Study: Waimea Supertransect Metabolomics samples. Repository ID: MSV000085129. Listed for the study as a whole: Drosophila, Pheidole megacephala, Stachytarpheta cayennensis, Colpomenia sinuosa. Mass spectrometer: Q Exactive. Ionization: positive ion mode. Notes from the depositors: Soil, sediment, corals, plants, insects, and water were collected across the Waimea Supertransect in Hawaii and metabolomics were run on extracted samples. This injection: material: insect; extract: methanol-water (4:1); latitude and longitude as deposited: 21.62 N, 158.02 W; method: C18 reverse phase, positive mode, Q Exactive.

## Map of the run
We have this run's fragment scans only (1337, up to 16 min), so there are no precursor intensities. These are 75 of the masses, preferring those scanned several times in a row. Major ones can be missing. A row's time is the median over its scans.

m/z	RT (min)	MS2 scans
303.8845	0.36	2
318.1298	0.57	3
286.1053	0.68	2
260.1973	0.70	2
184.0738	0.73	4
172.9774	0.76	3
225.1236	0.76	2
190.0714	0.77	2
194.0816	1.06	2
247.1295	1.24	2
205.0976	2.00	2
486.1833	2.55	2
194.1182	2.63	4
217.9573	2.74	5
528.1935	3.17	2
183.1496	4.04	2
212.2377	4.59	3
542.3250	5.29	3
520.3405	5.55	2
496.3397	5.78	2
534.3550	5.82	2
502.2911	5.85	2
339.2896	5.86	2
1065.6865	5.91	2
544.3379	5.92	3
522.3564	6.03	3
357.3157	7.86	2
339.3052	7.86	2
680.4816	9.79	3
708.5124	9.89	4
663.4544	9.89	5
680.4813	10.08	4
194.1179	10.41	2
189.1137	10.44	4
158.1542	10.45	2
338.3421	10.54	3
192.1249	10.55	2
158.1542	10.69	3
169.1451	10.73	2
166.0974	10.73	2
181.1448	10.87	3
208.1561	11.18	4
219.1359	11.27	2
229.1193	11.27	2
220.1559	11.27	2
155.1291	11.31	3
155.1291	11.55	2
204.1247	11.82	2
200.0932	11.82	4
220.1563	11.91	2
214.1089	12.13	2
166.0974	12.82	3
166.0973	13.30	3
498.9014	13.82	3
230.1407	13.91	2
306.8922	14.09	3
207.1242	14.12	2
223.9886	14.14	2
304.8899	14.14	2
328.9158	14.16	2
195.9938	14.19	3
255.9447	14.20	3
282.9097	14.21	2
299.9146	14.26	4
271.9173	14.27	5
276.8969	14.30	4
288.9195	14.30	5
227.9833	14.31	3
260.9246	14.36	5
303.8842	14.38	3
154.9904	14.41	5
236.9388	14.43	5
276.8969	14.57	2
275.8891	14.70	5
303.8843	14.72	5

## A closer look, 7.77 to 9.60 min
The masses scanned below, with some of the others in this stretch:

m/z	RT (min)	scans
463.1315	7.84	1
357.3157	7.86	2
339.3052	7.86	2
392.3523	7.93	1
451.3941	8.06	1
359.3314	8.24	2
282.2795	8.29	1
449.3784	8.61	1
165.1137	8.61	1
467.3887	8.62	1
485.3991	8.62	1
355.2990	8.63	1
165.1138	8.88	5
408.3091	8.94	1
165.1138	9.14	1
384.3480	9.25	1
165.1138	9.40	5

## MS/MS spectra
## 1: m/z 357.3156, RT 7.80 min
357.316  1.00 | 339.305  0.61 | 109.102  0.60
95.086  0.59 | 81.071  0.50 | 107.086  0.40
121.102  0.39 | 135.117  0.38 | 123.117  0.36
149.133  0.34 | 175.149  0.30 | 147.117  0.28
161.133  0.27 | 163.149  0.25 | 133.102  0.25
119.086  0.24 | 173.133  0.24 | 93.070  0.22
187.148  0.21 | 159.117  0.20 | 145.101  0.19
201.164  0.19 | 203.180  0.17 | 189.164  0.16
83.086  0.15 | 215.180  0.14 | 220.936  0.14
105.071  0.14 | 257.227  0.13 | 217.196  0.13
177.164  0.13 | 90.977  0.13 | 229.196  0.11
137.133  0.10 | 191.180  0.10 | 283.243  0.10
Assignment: Ion formula C25H41O+; adduct and structure open. Confidence 0.99.
Peak assignments:
- 357.316: C25H41O+ precursor
- 283.243: C21H31+ (C4H10O lost)
- 257.227: C19H29+ (C6H12O lost)
- 229.196: C17H25+ (C8H16O lost)
- 217.196: C16H25+ (C9H16O lost)
- 215.180: C16H23+ (C9H18O lost)
- 203.180: C15H23+ (C10H18O lost)
- 201.164: C15H21+ (C10H20O lost)
- 191.180: C14H23+ (C11H18O lost)
- 189.164: C14H21+ (C11H20O lost)
- 187.148: C14H19+ (C11H22O lost)
- 177.164: C13H21+ (C12H20O lost)
- 175.149: C13H19+ (C12H22O lost)
- 173.133: C13H17+ (C12H24O lost)
- 163.149: C12H19+ (C13H22O lost)
- 161.133: C12H17+ (C13H24O lost)
- 159.117: C12H15+ (C13H26O lost)
- 149.133: C11H17+
- 147.117: C11H15+
- 145.101: C11H13+
- 137.133: C10H17+
- 135.117: C10H15+
- 133.102: C10H13+
- 123.117: C9H15+
- 121.102: C9H13+
- 119.086: C9H11+
- 109.102: C8H13+
- 107.086: C8H11+
- 105.071: C8H9+
- 95.086: C7H11+
- 93.070: C7H9+
- 83.086: C6H11+
- 81.071: C6H9+

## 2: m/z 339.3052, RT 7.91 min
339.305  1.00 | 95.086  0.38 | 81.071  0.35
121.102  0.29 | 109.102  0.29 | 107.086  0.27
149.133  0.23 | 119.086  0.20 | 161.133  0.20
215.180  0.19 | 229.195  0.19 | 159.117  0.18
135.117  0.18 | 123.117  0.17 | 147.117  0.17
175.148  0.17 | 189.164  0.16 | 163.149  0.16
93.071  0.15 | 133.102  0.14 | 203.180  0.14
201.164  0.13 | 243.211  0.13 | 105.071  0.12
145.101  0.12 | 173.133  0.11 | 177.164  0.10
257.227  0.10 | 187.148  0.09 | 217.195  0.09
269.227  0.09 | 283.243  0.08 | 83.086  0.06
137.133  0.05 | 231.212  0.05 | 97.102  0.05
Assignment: Tentative composition C25H39+. Confidence 0.58.
Peak assignments:
- 339.305: C25H39+ precursor
- 283.243: C21H31+ (C4H8 lost)
- 269.227: C20H29+ (C5H10 lost)
- 257.227: C19H29+ (C6H10 lost)
- 243.211: C18H27+ (C7H12 lost)
- 231.212: C17H27+ (C8H12 lost)
- 229.195: C17H25+ (C8H14 lost)
- 217.195: C16H25+ (C9H14 lost)
- 215.180: C16H23+ (C9H16 lost)
- 203.180: C15H23+ (C10H16 lost)
- 201.164: C15H21+ (C10H18 lost)
- 189.164: C14H21+ (C11H18 lost)
- 187.148: C14H19+ (C11H20 lost)
- 177.164: C13H21+ (C12H18 lost)
- 175.148: C13H19+ (C12H20 lost)
- 173.133: C13H17+ (C12H22 lost)
- 163.149: C12H19+ (C13H20 lost)
- 161.133: C12H17+ (C13H22 lost)
- 159.117: C12H15+ (C13H24 lost)
- 149.133: C11H17+ (C14H22 lost)
- 147.117: C11H15+ (C14H24 lost)
- 145.101: C11H13+ (C14H26 lost)
- 137.133: C10H17+
- 135.117: C10H15+
- 133.102: C10H13+
- 123.117: C9H15+
- 121.102: C9H13+
- 119.086: C9H11+
- 109.102: C8H13+
- 107.086: C8H11+
- 105.071: C8H9+
- 97.102: C7H13+
- 95.086: C7H11+
- 93.071: C7H9+
- 83.086: C6H11+
- 81.071: C6H9+

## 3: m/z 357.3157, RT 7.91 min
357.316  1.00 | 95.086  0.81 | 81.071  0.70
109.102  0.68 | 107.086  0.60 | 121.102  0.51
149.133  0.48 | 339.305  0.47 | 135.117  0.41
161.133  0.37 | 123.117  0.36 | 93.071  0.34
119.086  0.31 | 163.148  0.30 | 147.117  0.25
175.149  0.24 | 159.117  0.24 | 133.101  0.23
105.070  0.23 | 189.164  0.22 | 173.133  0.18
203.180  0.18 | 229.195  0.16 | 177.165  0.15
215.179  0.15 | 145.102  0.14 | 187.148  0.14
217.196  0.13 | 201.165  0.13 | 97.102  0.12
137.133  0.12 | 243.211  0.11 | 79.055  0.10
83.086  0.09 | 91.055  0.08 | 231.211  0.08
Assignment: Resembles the [M+H-2H2O]+ spectrum of Protopanaxadiol (CC(C)=CCCC(C)(O)C1CCC2(C)C1C(O)CC1C3(C)CCC(O)C(C)(C)C3CCC12C, m/z 425.3778); the precursor differs by -C5H8. Ion formula C25H41O+. The scaffold is a hypothesis.
Peak assignments:
- 357.316: C25H41O+ precursor
- 339.305: C25H39+ (H2O lost)
- 217.196: C16H25+ (C9H16O lost)
- 203.180: C15H23+ (C10H18O lost)
- 201.165: C15H21+ (C10H20O lost)
- 177.165: C13H21+ (C12H20O lost)
- 175.149: C13H19+ (C12H22O lost)
- 173.133: C13H17+ (C12H24O lost)
- 163.148: C12H19+ (C13H22O lost)
- 161.133: C12H17+ (C13H24O lost)
- 159.117: C12H15+ (C13H26O lost)
- 149.133: C11H17+
- 147.117: C11H15+
- 145.102: C11H13+
- 137.133: C10H17+
- 135.117: C10H15+
- 133.101: C10H13+
- 123.117: C9H15+
- 121.102: C9H13+
- 119.086: C9H11+
- 109.102: C8H13+
- 107.086: C8H11+
- 105.070: C8H9+
- 97.102: C7H13+
- 95.086: C7H11+
- 93.071: C7H9+
- 91.055: C7H7+
- 83.086: C6H11+
- 81.071: C6H9+
- 79.055: C6H7+

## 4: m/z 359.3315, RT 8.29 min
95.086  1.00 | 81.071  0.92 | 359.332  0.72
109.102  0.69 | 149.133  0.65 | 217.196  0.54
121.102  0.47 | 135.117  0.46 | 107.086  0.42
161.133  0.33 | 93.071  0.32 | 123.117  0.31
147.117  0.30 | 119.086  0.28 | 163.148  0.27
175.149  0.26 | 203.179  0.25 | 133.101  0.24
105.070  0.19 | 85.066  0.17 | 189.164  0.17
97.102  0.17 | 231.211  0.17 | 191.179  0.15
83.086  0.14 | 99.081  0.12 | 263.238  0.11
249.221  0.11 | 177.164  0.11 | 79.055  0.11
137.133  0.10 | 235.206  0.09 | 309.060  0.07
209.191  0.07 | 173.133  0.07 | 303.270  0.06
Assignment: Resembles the [M+H-H2O]+ spectrum of 26-Hydroxycholesterol (CC(CO)CCCC(C)C1CCC2C3CC=C4CC(O)CCC4(C)C3CCC12C, m/z 385.3465); the precursor differs by -C2H2. That gives C25H43O+. Treat the relationship as a lead only.
Peak assignments:
- 359.332: C25H43O+ precursor
- 303.270: C21H35O+ (C4H8 lost)
- 263.238: C18H31O+ (C7H12 lost)
- 235.206: C16H27O+ (C9H16 lost)
- 231.211: C17H27+ (C8H16O lost)
- 217.196: C16H25+ (C9H18O lost)
- 209.191: C14H25O+ (C11H18 lost)
- 189.164: C14H21+ (C11H22O lost)
- 177.164: C13H21+ (C12H22O lost)
- 175.149: C13H19+ (C12H24O lost)
- 173.133: C13H17+ (C12H26O lost)
- 163.148: C12H19+ (C13H24O lost)
- 161.133: C12H17+ (C13H26O lost)
- 149.133: C11H17+
- 147.117: C11H15+
- 137.133: C10H17+
- 135.117: C10H15+
- 133.101: C10H13+
- 123.117: C9H15+
- 121.102: C9H13+
- 119.086: C9H11+
- 109.102: C8H13+
- 107.086: C8H11+
- 105.070: C8H9+
- 97.102: C7H13+
- 95.086: C7H11+
- 93.071: C7H9+
- 83.086: C6H11+
- 81.071: C6H9+
- 79.055: C6H7+

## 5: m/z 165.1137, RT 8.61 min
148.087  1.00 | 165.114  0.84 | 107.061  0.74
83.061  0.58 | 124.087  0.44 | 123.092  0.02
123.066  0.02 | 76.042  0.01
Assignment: Ion formula C8H13N4+; adduct and structure open. Confidence 1.00.
Peak assignments:
- 165.114: C8H13N4+ precursor
- 148.087: C8H10N3+ (NH3 lost)
- 124.087: C6H10N3+ (C2H3N lost)
- 107.061: C6H7N2+ (C2H6N2 lost)
- 83.061: C4H7N2+ (C4H6N2 lost)

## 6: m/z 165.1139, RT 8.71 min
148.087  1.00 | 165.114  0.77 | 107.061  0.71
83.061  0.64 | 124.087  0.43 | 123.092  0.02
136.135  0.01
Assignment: Ion formula C8H13N4+; adduct and structure open. Confidence 1.00.
Peak assignments:
- 165.114: C8H13N4+ precursor
- 148.087: C8H10N3+ (NH3 lost)
- 124.087: C6H10N3+ (C2H3N lost)
- 107.061: C6H7N2+ (C2H6N2 lost)
- 83.061: C4H7N2+ (C4H6N2 lost)

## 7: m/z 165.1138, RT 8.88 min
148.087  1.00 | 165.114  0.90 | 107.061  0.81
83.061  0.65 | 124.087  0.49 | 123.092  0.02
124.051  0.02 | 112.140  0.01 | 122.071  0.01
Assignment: Ion formula C8H13N4+; adduct and structure open. Confidence 1.00.
Peak assignments:
- 165.114: C8H13N4+ precursor
- 148.087: C8H10N3+ (NH3 lost)
- 124.087: C6H10N3+ (C2H3N lost)
- 107.061: C6H7N2+ (C2H6N2 lost)
- 83.061: C4H7N2+ (C4H6N2 lost)

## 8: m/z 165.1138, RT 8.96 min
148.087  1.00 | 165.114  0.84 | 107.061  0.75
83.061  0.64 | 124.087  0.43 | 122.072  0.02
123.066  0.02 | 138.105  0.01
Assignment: Ion formula C8H13N4+; adduct and structure open. Confidence 1.00.
Peak assignments:
- 165.114: C8H13N4+ precursor
- 148.087: C8H10N3+ (NH3 lost)
- 124.087: C6H10N3+ (C2H3N lost)
- 107.061: C6H7N2+ (C2H6N2 lost)
- 83.061: C4H7N2+ (C4H6N2 lost)

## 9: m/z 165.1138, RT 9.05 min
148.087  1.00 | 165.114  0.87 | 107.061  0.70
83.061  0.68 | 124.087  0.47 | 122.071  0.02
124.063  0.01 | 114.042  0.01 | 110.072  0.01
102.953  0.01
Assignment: Ion formula C8H13N4+; adduct and structure open. Confidence 1.00.
Peak assignments:
- 165.114: C8H13N4+ precursor
- 148.087: C8H10N3+ (NH3 lost)
- 124.087: C6H10N3+ (C2H3N lost)
- 107.061: C6H7N2+ (C2H6N2 lost)
- 83.061: C4H7N2+ (C4H6N2 lost)

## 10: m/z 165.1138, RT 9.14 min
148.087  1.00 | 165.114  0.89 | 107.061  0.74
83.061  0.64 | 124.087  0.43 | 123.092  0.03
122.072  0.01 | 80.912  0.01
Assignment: Ion formula C8H13N4+; adduct and structure open. Confidence 1.00.
Peak assignments:
- 165.114: C8H13N4+ precursor
- 148.087: C8H10N3+ (NH3 lost)
- 124.087: C6H10N3+ (C2H3N lost)
- 107.061: C6H7N2+ (C2H6N2 lost)
- 83.061: C4H7N2+ (C4H6N2 lost)

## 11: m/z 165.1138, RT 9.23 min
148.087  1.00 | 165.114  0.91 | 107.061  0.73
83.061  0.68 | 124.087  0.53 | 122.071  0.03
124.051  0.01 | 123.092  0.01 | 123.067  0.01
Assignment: Ion formula C8H13N4+; adduct and structure open. Confidence 1.00.
Peak assignments:
- 165.114: C8H13N4+ precursor
- 148.087: C8H10N3+ (NH3 lost)
- 124.087: C6H10N3+ (C2H3N lost)
- 107.061: C6H7N2+ (C2H6N2 lost)
- 83.061: C4H7N2+ (C4H6N2 lost)

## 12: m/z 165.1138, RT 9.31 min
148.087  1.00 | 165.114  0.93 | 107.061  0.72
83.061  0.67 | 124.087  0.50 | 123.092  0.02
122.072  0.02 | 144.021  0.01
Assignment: Ion formula C8H13N4+; adduct and structure open. Confidence 1.00.
Peak assignments:
- 165.114: C8H13N4+ precursor
- 148.087: C8H10N3+ (NH3 lost)
- 124.087: C6H10N3+ (C2H3N lost)
- 107.061: C6H7N2+ (C2H6N2 lost)
- 83.061: C4H7N2+ (C4H6N2 lost)

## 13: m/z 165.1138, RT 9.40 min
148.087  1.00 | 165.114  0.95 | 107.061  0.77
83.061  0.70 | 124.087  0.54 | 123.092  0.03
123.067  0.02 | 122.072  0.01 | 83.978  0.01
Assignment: Ion formula C8H13N4+; adduct and structure open. Confidence 1.00.
Peak assignments:
- 165.114: C8H13N4+ precursor
- 148.087: C8H10N3+ (NH3 lost)
- 124.087: C6H10N3+ (C2H3N lost)
- 107.061: C6H7N2+ (C2H6N2 lost)
- 83.061: C4H7N2+ (C4H6N2 lost)

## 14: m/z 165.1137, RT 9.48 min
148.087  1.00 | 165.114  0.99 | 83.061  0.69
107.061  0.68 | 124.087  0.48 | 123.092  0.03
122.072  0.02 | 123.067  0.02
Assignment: Ion formula C8H13N4+; adduct and structure open. Confidence 1.00.
Peak assignments:
- 165.114: C8H13N4+ precursor
- 148.087: C8H10N3+ (NH3 lost)
- 124.087: C6H10N3+ (C2H3N lost)
- 107.061: C6H7N2+ (C2H6N2 lost)
- 83.061: C4H7N2+ (C4H6N2 lost)

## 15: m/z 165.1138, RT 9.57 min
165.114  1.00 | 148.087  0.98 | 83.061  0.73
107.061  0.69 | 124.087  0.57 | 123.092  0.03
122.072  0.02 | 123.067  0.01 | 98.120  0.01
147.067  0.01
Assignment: Ion formula C8H13N4+; adduct and structure open. Confidence 1.00.
Peak assignments:
- 165.114: C8H13N4+ precursor
- 148.087: C8H10N3+ (NH3 lost)
- 124.087: C6H10N3+ (C2H3N lost)
- 107.061: C6H7N2+ (C2H6N2 lost)
- 83.061: C4H7N2+ (C4H6N2 lost)

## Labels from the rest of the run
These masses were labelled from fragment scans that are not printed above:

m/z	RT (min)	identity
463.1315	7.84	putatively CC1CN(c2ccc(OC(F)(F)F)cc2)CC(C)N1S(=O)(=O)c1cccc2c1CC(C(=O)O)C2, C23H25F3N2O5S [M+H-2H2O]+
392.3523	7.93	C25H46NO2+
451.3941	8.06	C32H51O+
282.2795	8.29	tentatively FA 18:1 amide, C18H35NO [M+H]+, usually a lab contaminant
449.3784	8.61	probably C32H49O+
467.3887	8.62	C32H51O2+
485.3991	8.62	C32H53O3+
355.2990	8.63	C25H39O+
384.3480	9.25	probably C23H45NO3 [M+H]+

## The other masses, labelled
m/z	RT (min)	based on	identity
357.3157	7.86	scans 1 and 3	C25H41O+
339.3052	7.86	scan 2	tentatively C25H39+
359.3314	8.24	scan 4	C25H43O+
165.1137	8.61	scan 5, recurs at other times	C8H13N4+ (perhaps background, or a peak's tail)
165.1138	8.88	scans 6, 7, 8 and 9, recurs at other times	C8H13N4+ (perhaps background, or a peak's tail)
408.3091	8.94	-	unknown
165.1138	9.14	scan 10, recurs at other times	C8H13N4+ (perhaps background, or a peak's tail)
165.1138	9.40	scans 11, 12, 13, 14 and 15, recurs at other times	C8H13N4+ (perhaps background, or a peak's tail)